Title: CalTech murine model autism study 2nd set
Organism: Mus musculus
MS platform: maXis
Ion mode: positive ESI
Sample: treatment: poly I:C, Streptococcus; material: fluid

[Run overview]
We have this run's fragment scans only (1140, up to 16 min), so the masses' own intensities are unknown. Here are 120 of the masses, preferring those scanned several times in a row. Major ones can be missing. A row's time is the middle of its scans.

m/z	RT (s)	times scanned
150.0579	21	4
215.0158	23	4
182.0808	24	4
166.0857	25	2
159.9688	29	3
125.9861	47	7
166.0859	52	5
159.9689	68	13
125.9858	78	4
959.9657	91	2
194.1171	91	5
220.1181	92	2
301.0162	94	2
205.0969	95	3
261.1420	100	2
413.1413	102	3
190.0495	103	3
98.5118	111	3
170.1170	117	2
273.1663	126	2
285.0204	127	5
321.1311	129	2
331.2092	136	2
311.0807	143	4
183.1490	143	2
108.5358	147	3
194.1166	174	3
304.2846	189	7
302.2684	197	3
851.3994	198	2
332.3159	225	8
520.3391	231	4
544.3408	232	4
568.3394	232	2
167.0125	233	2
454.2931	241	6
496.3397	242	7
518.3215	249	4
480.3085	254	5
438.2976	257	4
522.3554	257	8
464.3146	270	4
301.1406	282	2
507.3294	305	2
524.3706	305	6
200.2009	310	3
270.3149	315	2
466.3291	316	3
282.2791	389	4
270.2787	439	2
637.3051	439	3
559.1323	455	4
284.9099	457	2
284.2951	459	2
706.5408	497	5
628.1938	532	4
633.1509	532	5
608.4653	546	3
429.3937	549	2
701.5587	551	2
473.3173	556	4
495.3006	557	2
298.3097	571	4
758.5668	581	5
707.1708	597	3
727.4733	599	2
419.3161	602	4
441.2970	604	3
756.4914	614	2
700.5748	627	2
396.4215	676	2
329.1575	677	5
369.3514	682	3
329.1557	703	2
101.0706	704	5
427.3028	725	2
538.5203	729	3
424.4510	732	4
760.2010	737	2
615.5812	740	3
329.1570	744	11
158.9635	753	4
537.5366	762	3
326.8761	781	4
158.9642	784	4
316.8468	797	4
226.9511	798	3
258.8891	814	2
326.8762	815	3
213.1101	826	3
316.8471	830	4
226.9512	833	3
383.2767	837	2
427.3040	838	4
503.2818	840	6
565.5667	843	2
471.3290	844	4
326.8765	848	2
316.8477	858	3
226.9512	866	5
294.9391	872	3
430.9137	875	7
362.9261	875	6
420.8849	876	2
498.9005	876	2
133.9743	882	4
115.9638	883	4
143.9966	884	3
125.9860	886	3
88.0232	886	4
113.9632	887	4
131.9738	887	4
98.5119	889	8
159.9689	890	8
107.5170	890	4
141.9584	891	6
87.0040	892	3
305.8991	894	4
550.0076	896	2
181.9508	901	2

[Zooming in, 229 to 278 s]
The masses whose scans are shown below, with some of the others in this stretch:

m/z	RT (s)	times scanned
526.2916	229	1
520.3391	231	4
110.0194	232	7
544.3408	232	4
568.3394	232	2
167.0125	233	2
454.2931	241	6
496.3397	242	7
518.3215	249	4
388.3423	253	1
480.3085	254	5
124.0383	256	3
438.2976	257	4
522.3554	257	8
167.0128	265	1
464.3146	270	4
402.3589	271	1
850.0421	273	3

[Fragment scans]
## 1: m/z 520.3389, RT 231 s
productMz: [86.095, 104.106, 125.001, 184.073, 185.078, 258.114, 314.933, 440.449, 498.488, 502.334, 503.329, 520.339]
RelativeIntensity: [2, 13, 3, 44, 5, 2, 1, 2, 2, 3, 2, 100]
Level 3: LPC 18:2 | C26H50NO7P | [M+H]+.
Assigned peaks:
  m/z 104.106 C5H14NO+
  m/z 184.073 C5H15NO4P+
  m/z 502.334 C26H49NO6P+ loss of H2O
  m/z 520.339 C26H51NO7P+ precursor

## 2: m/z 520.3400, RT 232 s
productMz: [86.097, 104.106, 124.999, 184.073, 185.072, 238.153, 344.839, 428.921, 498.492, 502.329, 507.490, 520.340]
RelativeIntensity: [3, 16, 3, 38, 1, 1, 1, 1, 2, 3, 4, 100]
Level 3: LPC 18:2 | C26H50NO7P | [M+H]+.
Assigned peaks:
  m/z 86.097 C5H12N+
  m/z 104.106 C5H14NO+
  m/z 184.073 C5H15NO4P+
  m/z 502.329 C26H49NO6P+ loss of H2O
  m/z 520.340 C26H51NO7P+ precursor

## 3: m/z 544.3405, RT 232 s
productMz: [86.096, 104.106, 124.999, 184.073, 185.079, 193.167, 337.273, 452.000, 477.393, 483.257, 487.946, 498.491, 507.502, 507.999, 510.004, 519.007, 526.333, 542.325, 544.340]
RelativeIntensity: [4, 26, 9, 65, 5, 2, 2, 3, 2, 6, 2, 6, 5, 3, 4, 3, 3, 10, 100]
lysophosphatidylcholine; LPC 20:4; C28H50NO7P; [M+H]+.
Assigned peaks:
  m/z 86.096 C5H12N+
  m/z 184.073 C5H15NO4P+
  m/z 526.333 C28H49NO6P+ loss of H2O
  m/z 544.340 C28H51NO7P+ precursor

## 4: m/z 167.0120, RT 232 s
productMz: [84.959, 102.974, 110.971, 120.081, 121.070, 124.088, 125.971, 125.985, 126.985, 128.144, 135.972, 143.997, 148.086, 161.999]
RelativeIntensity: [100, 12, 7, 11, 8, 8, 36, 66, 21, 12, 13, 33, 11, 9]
Not annotated.

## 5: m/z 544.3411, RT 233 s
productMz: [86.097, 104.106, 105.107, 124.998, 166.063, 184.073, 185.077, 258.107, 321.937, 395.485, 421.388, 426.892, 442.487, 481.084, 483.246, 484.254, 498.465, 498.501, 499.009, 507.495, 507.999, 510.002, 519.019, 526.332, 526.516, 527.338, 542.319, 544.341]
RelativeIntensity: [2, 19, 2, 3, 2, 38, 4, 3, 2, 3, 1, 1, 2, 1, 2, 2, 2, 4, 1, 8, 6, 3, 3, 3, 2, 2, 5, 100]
LPC 20:4, C28H50NO7P, [M+H]+; lysophosphatidylcholine by its class-specific fragments. The chain is known only by its carbons and double bonds.
Assigned peaks:
  m/z 86.097 C5H12N+
  m/z 104.106 C5H14NO+
  m/z 166.063 C5H13NO3P+
  m/z 184.073 C5H15NO4P+
  m/z 526.332 C28H49NO6P+ loss of H2O
  m/z 544.341 C28H51NO7P+ precursor

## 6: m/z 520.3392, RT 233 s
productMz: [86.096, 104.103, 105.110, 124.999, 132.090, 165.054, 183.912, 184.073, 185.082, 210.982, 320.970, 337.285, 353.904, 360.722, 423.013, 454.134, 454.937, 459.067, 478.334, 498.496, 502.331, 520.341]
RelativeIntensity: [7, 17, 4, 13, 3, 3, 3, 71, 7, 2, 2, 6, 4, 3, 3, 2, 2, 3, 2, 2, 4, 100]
Tentative: LPC 18:2 (C26H50NO7P, [M+H]+). The chain is known only by its carbons and double bonds. Compound class: lysophosphatidylcholine.
Assigned peaks:
  m/z 86.096 C5H12N+
  m/z 124.999 C2H6O4P+
  m/z 184.073 C5H15NO4P+
  m/z 185.082 C9H13O4+
  m/z 502.331 C26H49NO6P+ loss of H2O
  m/z 520.341 C26H51NO7P+ precursor

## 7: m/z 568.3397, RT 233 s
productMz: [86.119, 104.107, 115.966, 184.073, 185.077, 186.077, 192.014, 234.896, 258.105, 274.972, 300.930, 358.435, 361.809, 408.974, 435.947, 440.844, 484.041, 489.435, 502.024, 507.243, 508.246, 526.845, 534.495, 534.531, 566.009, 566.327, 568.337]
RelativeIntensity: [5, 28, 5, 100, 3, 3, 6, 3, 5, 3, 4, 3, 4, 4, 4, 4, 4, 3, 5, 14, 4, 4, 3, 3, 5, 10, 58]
Fragments are those of a lysophosphatidylcholine. Mass fits LPC 22:6, C30H50NO7P, as [M+H]+.
Assigned peaks:
  m/z 104.107 C5H14NO+
  m/z 184.073 C5H15NO4P+
  m/z 568.337 C30H51NO7P+ precursor

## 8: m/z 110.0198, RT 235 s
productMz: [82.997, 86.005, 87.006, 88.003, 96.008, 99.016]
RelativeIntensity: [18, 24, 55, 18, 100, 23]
Likely inorganic or metal-containing ion. Estimated probability 0.81.

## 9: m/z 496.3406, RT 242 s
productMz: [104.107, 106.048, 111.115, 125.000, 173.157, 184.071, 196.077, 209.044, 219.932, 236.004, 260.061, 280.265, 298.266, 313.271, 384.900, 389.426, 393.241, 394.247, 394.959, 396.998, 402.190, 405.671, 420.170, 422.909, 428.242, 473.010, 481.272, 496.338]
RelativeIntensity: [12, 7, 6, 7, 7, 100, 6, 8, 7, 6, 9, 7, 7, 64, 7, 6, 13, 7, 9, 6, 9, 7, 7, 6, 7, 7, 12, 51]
Ion formula C24H51NO7P+; adduct and structure open.

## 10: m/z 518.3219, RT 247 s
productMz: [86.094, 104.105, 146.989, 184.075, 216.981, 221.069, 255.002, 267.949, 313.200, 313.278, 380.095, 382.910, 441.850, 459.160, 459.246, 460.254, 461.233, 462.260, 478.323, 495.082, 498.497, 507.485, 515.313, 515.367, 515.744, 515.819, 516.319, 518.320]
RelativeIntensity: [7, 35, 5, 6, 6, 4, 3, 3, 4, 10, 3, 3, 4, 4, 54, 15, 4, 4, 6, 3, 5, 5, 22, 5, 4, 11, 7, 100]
Ion formula C24H50NNaO7P+; adduct and structure open. This scan alone may not settle the call.

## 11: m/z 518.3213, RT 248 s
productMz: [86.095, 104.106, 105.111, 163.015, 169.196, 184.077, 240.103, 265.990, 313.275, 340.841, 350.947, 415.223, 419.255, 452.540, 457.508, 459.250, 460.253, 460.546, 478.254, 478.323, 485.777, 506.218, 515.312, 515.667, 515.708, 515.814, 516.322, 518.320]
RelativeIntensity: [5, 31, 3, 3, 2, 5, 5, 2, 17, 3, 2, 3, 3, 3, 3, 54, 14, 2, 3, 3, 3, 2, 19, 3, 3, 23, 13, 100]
Ion formula C24H50NNaO7P+; adduct and structure open. This scan alone may not settle the call.

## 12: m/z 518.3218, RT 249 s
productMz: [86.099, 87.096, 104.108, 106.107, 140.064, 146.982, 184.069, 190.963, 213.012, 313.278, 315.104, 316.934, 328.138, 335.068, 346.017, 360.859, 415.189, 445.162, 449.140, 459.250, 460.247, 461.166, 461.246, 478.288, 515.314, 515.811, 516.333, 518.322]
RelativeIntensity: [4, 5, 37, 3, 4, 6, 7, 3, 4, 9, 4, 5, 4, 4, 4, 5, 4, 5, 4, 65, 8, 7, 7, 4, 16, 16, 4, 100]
Probably LPC 16:0, C24H50NO7P, as [M+Na]+. Estimated probability 0.88.
Assigned peaks:
  m/z 104.108 C5H14NO+
  m/z 146.982 C2H5NaO4P+
  m/z 313.278 C22H35N+•
  m/z 459.250 C21H41NaO7P+ loss of C3H9N
  m/z 460.247 C20H40NNaO7P+ loss of C4H10
  m/z 478.288 C21H46NNaO7P+ loss of C3H4
  m/z 518.322 C24H50NNaO7P+ precursor

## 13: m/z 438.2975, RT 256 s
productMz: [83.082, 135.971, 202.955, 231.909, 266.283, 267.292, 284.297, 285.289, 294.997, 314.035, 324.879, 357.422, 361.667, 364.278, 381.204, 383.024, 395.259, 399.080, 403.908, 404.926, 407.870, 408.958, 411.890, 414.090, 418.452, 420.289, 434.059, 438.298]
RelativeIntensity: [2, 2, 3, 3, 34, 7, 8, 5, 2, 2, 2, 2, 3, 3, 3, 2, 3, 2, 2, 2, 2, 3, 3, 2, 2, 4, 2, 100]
A weak lead: LPE O-16:1, C21H44NO6P, [M+H]+. Estimated probability 0.58.
Assigned peaks:
  m/z 266.283 C18H36N+ loss of C3H9O6P
  m/z 284.297 C18H38NO+ loss of C3H7O5P
  m/z 395.259 C19H40O6P+ loss of C2H5N
  m/z 420.289 C21H43NO5P+ loss of H2O
  m/z 438.298 C21H45NO6P+ precursor

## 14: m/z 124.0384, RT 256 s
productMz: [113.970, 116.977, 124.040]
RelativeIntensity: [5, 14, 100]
Ion formula probably C6H6NO2+. This scan alone may not settle the call.

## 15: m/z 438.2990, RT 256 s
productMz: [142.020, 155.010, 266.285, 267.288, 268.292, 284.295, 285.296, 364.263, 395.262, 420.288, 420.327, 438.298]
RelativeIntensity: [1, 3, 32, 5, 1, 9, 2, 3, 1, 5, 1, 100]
Probably LPE O-16:1, C21H44NO6P, as [M+H]+. Estimated probability 0.89.
Assigned peaks:
  m/z 155.010 C3H8O5P+
  m/z 266.285 C18H36N+ loss of C3H9O6P
  m/z 284.295 C18H38NO+ loss of C3H7O5P
  m/z 364.263 C18H39NO4P+ loss of C3H6O2
  m/z 420.288 C21H43NO5P+ loss of H2O
  m/z 438.298 C21H45NO6P+ precursor

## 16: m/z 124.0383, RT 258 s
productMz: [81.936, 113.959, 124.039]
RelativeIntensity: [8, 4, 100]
Ion formula probably C6H6NO2+. This scan alone may not settle the call.

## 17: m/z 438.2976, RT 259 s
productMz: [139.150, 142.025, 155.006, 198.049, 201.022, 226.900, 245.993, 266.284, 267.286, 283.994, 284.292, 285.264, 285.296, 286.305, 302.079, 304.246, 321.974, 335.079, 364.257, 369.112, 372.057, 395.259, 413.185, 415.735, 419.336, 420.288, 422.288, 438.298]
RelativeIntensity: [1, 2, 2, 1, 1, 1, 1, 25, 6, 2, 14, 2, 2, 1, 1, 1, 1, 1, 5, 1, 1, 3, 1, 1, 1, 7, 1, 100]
A weak lead: LPE O-16:1, C21H44NO6P, [M+H]+. This scan alone may not settle the call. Estimated probability 0.54.
Assigned peaks:
  m/z 142.025 C2H9NO4P+
  m/z 266.284 C18H36N+ loss of C3H9O6P
  m/z 395.259 C19H40O6P+ loss of C2H5N
  m/z 420.288 C21H43NO5P+ loss of H2O
  m/z 438.298 C21H45NO6P+ precursor

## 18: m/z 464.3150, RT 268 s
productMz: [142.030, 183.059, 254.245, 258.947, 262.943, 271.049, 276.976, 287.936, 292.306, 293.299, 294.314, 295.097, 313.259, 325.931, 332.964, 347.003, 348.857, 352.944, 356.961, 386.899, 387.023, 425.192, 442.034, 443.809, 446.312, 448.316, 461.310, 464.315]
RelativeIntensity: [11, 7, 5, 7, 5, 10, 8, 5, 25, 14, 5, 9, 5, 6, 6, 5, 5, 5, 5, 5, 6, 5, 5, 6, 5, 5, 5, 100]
Ion formula probably C23H47NO6P+.

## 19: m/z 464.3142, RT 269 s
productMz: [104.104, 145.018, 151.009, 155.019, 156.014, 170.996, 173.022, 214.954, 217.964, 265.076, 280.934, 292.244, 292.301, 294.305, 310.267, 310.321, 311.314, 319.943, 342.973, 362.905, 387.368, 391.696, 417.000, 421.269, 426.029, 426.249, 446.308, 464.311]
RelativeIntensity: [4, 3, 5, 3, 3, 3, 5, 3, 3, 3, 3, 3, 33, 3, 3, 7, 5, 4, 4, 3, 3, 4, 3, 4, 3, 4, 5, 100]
Ion formula C23H47NO6P+; adduct and structure open. This scan alone may not settle the call.

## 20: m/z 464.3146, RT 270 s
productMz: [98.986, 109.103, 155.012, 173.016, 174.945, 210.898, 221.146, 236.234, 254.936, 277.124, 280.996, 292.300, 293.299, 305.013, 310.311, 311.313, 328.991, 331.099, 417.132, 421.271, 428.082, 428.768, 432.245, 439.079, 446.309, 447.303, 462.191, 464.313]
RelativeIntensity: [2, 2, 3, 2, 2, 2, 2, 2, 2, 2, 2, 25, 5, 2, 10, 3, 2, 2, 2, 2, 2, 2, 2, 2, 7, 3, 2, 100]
A weak lead: LPE O-18:2, C23H46NO6P, [M+H]+. Estimated probability 0.58.
Assigned peaks:
  m/z 292.300 C20H38N+ loss of C3H9O6P
  m/z 310.311 C20H40NO+ loss of C3H7O5P
  m/z 421.271 C21H42O6P+ loss of C2H5N
  m/z 464.313 C23H47NO6P+ precursor

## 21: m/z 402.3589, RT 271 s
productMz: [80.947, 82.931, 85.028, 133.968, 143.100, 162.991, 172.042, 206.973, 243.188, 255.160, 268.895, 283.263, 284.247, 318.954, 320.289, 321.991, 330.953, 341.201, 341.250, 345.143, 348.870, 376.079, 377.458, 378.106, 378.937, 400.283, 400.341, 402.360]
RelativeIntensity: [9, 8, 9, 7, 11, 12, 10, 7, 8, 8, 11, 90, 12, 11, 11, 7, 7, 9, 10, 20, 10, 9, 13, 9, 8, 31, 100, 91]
Ion formula probably C23H48NO4+.

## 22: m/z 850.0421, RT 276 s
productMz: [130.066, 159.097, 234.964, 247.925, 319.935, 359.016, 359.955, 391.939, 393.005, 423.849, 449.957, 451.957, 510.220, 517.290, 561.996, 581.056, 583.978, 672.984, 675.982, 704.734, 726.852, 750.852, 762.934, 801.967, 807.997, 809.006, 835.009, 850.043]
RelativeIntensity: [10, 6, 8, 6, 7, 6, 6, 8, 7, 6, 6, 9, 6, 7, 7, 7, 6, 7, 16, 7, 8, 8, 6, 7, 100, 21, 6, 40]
Neutral losses: C3H6 to 807.997.

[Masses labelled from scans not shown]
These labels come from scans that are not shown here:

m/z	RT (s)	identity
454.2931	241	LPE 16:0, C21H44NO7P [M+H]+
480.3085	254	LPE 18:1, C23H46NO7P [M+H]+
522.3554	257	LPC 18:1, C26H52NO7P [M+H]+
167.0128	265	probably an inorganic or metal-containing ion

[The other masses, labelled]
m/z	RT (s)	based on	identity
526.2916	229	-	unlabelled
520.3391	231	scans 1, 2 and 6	LPC 18:2, C26H50NO7P [M+H]+
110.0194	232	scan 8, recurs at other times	probably an inorganic or metal-containing ion (perhaps background, or a peak's tail)
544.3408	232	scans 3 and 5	LPC 20:4, C28H50NO7P [M+H]+
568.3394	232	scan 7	LPC 22:6, C30H50NO7P [M+H]+
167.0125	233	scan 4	unlabelled
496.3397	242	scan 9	probably C24H51NO7P+
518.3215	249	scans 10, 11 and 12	likely LPC 16:0, C24H50NO7P [M+Na]+
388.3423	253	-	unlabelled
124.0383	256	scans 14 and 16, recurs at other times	tentatively C6H6NO2+ (perhaps background, or a peak's tail)
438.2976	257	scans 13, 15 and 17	likely LPE O-16:1, C21H44NO6P [M+H]+
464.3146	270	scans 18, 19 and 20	tentatively LPE O-18:2, C23H46NO6P [M+H]+
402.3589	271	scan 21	tentatively C23H48NO4+
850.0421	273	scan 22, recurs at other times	unlabelled (perhaps background, or a peak's tail)